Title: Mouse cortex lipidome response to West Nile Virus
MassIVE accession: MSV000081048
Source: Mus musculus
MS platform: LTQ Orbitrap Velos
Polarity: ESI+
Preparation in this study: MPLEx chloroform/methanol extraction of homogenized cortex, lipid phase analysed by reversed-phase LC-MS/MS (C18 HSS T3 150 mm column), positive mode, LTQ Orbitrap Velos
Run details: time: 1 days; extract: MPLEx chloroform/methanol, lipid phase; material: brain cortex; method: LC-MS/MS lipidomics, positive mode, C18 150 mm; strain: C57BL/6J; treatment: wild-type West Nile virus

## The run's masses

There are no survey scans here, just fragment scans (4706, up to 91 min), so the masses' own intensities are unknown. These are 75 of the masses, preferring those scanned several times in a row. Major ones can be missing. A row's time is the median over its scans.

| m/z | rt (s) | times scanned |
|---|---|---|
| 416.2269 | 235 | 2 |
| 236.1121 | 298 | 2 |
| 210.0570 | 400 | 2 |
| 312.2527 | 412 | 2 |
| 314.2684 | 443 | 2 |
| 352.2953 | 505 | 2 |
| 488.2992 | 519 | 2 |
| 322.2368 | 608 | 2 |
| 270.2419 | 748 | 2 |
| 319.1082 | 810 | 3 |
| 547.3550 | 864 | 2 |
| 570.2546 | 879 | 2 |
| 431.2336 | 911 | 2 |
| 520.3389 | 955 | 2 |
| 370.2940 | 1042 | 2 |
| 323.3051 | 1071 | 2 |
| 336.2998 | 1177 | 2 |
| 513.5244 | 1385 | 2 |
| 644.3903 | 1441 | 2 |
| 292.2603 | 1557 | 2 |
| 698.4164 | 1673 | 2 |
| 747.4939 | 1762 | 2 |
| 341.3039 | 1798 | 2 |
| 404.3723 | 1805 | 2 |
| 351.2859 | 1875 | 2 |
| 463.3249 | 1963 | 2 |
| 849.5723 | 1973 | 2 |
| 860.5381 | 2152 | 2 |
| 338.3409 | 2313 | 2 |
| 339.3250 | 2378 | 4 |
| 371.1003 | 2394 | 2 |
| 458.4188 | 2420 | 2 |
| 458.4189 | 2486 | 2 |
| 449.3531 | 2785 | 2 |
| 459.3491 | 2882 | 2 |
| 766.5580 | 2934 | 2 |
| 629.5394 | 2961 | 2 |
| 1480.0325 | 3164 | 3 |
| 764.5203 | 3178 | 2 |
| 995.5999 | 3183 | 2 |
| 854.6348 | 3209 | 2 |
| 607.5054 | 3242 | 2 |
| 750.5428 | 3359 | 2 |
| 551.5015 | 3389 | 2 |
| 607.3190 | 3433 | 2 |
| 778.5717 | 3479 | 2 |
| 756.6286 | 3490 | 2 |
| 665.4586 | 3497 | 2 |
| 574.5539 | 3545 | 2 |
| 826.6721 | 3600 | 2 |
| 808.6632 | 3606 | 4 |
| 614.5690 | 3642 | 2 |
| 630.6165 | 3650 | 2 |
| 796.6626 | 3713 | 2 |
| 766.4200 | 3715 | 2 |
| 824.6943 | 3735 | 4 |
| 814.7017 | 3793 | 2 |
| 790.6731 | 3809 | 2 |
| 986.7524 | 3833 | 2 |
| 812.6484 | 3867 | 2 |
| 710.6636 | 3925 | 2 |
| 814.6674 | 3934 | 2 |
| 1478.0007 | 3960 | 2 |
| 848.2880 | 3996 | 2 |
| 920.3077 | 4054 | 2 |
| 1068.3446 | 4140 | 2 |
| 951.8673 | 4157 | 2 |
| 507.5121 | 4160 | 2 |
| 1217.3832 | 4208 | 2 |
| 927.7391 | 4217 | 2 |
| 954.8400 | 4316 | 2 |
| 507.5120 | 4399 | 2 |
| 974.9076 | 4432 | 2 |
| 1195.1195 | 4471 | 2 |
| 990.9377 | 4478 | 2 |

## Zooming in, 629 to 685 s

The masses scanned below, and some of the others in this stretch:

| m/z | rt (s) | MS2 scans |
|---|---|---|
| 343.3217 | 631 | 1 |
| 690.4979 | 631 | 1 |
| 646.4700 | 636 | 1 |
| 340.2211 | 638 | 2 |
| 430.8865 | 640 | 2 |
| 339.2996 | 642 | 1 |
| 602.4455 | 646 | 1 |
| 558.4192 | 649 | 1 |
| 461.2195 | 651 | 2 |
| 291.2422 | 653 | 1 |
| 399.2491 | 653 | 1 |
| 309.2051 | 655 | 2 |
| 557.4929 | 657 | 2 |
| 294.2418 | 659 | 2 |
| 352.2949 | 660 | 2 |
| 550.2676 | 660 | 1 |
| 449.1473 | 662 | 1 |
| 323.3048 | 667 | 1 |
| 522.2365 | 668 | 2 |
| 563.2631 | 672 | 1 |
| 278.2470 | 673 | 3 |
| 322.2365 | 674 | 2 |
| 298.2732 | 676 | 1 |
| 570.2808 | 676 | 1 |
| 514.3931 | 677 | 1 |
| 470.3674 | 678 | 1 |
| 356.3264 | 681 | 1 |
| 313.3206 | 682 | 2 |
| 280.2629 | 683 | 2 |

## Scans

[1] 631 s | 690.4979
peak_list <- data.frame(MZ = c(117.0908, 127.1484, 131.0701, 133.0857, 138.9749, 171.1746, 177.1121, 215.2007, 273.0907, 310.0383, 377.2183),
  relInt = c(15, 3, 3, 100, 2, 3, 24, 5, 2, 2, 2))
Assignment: [M+NH4]+ of C33H68O13; best candidate, uncertain: CCCCCCCCCOCCOCCOCCOCCOCCOCCOCCOCCOCCOCCOCCOCCO. Confidence 0.66.
Fragment ions: m/z 117.0908 C6H13O2+; m/z 133.0857 C6H13O3+; m/z 177.1121 C8H17O4+; m/z 215.2007 C13H27O2+
Ranked candidates for C33H68O13 [M+NH4]+: CCCCCCCCCOCCOCCOCCOCCOCCOCCOCCOCCOCCOCCOCCOCCO, p=66%; not listed, p=34%

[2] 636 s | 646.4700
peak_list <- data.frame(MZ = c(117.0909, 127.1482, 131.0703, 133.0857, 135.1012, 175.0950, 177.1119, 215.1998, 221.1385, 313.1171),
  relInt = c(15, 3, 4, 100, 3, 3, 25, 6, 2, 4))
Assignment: [M+NH4]+ of C31H64O12; best candidate, uncertain: CCCCCCCCCOCCOCCOCCOCCOCCOCCOCCOCCOCCOCCOCCO. Confidence 0.60. Likely class: Organooxygen compounds.
Fragment ions: m/z 117.0909 C6H13O2+; m/z 131.0703 C6H11O3+; m/z 133.0857 C6H13O3+; m/z 177.1119 C8H17O4+; m/z 215.1998 C13H27O2+
Ranked candidates for C31H64O12 [M+NH4]+: CCCCCCCCCOCCOCCOCCOCCOCCOCCOCCOCCOCCOCCOCCO, p=60%; not listed, p=40%

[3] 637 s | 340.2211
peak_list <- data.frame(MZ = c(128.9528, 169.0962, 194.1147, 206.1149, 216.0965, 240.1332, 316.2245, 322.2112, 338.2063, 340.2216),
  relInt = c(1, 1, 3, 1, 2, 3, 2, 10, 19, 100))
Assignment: Precursor loses H2O to 322.2112. Formula candidates: C17H30N3O4+, score 0.64. Top candidate: [M+H]+ of C17H29N3O4. If C17H30N3O4+: peaks explained: 322.2112 C17H28N3O3+, 240.1332 C11H18N3O3+, 169.0962 C8H13N2O2+. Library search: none.

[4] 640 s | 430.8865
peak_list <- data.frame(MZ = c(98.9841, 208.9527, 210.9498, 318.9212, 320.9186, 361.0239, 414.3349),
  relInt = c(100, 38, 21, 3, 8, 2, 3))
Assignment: Reads as inorganic or metal-containing ion. Confidence 0.80.

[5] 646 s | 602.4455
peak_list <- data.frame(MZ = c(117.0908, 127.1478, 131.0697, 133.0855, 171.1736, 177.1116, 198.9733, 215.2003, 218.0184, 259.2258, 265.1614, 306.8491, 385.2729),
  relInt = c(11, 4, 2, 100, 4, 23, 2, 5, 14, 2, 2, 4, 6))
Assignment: [M+NH4]+ of C29H60O11; best candidate, uncertain: CCCCCCCCCOCCOCCOCCOCCOCCOCCOCCOCCOCCOCCO. Confidence 0.60.
Fragment ions: m/z 117.0908 C6H13O2+; m/z 133.0855 C6H13O3+; m/z 171.1736 C11H23O+; m/z 177.1116 C8H17O4+; m/z 215.2003 C13H27O2+
Ranked candidates for C29H60O11 [M+NH4]+: CCCCCCCCCOCCOCCOCCOCCOCCOCCOCCOCCOCCOCCO, p=60%; not listed, p=40%

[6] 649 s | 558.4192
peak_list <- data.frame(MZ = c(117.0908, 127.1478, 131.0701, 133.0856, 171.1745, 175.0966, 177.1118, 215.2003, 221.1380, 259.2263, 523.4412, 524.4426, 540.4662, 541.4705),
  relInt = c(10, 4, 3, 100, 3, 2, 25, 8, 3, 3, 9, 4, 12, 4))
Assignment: [M+NH4]+ of C27H56O10; best candidate, uncertain: CCCCCCCCCOCCOCCOCCOCCOCCOCCOCCOCCOCCO. Confidence 0.60. Likely class: Organooxygen compounds.
Fragment ions: m/z 117.0908 C6H13O2+; m/z 127.1478 C9H19+; m/z 133.0856 C6H13O3+; m/z 177.1118 C8H17O4+; m/z 215.2003 C13H27O2+
Ranked candidates for C27H56O10 [M+NH4]+: CCCCCCCCCOCCOCCOCCOCCOCCOCCOCCOCCOCCO, p=60%; not listed, p=40%

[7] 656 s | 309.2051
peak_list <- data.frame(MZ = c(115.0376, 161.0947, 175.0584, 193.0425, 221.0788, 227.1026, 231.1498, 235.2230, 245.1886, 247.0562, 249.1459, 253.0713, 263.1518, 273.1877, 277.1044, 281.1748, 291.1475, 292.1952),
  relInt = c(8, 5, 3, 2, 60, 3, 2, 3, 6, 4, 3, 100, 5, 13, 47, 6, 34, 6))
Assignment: Composition C18H29O4+; not identified further. This scan alone may not settle the call. Much of the strong signal is not assigned to this ion.

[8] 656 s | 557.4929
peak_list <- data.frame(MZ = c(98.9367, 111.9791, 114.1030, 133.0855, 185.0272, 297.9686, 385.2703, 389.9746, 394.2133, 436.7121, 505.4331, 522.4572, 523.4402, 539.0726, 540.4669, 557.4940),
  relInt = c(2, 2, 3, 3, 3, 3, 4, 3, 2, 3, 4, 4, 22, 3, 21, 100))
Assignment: Precursor loses NH3 to 540.4669, H2O + NH3 to 522.4572. No formula scored well. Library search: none.

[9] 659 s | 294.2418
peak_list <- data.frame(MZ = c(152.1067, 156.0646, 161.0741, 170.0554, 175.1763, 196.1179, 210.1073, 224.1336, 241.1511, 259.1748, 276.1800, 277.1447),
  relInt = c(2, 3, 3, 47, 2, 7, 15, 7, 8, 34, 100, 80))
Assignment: Tentative composition C18H32NO2+. This scan alone may not settle the call. Much of the strong signal is not assigned to this ion.

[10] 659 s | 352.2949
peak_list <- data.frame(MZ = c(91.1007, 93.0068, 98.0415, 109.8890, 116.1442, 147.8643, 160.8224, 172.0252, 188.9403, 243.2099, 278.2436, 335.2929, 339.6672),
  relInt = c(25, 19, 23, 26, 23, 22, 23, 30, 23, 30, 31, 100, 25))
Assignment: Tentative composition C20H38N3O2+. This scan alone may not settle the call.

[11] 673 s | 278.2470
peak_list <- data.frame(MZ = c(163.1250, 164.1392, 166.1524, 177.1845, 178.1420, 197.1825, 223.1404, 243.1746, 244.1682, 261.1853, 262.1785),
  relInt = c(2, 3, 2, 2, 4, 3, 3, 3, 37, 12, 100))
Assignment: Composition C18H32NO+; not identified further. This scan alone may not settle the call. Much of the strong signal is not assigned to this ion.

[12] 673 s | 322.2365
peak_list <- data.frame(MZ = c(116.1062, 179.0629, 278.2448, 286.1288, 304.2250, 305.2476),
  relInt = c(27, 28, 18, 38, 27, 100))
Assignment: Tentative composition C19H32NO3+.

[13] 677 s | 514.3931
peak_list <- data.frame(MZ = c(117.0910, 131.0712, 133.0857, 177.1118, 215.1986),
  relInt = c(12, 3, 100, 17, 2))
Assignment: [M+NH4]+ of C25H52O9; best candidate, uncertain: CCCCCCCCCOCCOCCOCCOCCOCCOCCOCCOCCO. Confidence 0.54. Likely class: Organooxygen compounds.
Fragment ions: m/z 117.0910 C6H13O2+; m/z 133.0857 C6H13O3+; m/z 177.1118 C8H17O4+
Ranked candidates for C25H52O9 [M+NH4]+: CCCCCCCCCOCCOCCOCCOCCOCCOCCOCCOCCO, p=54%; not listed, p=46%

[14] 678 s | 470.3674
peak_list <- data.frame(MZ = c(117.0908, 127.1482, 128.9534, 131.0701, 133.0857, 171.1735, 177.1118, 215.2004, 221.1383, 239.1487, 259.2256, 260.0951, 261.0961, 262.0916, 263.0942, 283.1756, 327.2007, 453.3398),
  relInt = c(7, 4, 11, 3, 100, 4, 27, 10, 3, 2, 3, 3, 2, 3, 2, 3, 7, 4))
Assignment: [M+NH4]+ of C23H48O8; best candidate, uncertain: CCCCCCCCCOCCOCCOCCOCCOCCOCCOCCO. Confidence 0.53. Likely class: Organooxygen compounds.
Fragment ions: m/z 117.0908 C6H13O2+; m/z 127.1482 C9H19+; m/z 133.0857 C6H13O3+; m/z 177.1118 C8H17O4+; m/z 215.2004 C13H27O2+; m/z 327.2007 C14H31O8+
Ranked candidates for C23H48O8 [M+NH4]+: CCCCCCCCCOCCOCCOCCOCCOCCOCCOCCO, p=53%; not listed, p=47%

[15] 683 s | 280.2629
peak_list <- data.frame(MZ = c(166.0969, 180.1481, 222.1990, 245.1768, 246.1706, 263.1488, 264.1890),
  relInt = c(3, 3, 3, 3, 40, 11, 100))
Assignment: Composition C18H34NO+; not identified further. This scan alone may not settle the call. Much of the strong signal is not assigned to this ion.

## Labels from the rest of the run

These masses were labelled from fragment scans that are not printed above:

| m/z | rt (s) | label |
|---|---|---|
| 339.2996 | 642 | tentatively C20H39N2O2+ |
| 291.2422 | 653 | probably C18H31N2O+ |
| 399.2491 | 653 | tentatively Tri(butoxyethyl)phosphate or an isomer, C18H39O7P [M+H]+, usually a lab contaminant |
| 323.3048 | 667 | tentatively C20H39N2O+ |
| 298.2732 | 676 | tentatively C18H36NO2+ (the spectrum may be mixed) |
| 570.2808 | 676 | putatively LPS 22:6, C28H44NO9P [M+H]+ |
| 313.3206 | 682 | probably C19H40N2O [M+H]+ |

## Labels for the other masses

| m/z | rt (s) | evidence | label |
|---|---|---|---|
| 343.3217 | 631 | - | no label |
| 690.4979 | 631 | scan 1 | tentatively CCCCCCCCCOCCOCCOCCOCCOCCOCCOCCOCCOCCOCCOCCOCCO, C33H68O13 [M+NH4]+, usually a lab contaminant |
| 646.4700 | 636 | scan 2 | tentatively CCCCCCCCCOCCOCCOCCOCCOCCOCCOCCOCCOCCOCCOCCO, C31H64O12 [M+NH4]+, usually a lab contaminant |
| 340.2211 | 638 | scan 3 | no label |
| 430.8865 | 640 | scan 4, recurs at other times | probably an inorganic or metal-containing ion (perhaps background, or a peak's tail) |
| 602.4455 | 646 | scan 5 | tentatively CCCCCCCCCOCCOCCOCCOCCOCCOCCOCCOCCOCCOCCO, C29H60O11 [M+NH4]+, usually a lab contaminant |
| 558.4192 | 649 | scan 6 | tentatively CCCCCCCCCOCCOCCOCCOCCOCCOCCOCCOCCOCCO, C27H56O10 [M+NH4]+, usually a lab contaminant |
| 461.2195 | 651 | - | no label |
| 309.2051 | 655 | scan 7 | probably C18H29O4+ (the spectrum may be mixed) |
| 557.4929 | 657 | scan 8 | no label |
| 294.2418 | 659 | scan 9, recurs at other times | tentatively C18H32NO2+ (the spectrum may be mixed) (perhaps background, or a peak's tail) |
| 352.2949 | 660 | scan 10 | tentatively C20H38N3O2+ |
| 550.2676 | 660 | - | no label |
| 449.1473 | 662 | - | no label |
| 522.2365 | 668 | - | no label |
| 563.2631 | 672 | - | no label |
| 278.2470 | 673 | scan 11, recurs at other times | probably C18H32NO+ (the spectrum may be mixed) (perhaps background, or a peak's tail) |
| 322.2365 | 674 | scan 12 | tentatively C19H32NO3+ |
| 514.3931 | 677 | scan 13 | tentatively CCCCCCCCCOCCOCCOCCOCCOCCOCCOCCOCCO, C25H52O9 [M+NH4]+, usually a lab contaminant |
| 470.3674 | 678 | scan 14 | tentatively CCCCCCCCCOCCOCCOCCOCCOCCOCCOCCO, C23H48O8 [M+NH4]+, usually a lab contaminant |
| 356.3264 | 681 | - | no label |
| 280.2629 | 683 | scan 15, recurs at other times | probably C18H34NO+ (the spectrum may be mixed) (perhaps background, or a peak's tail) |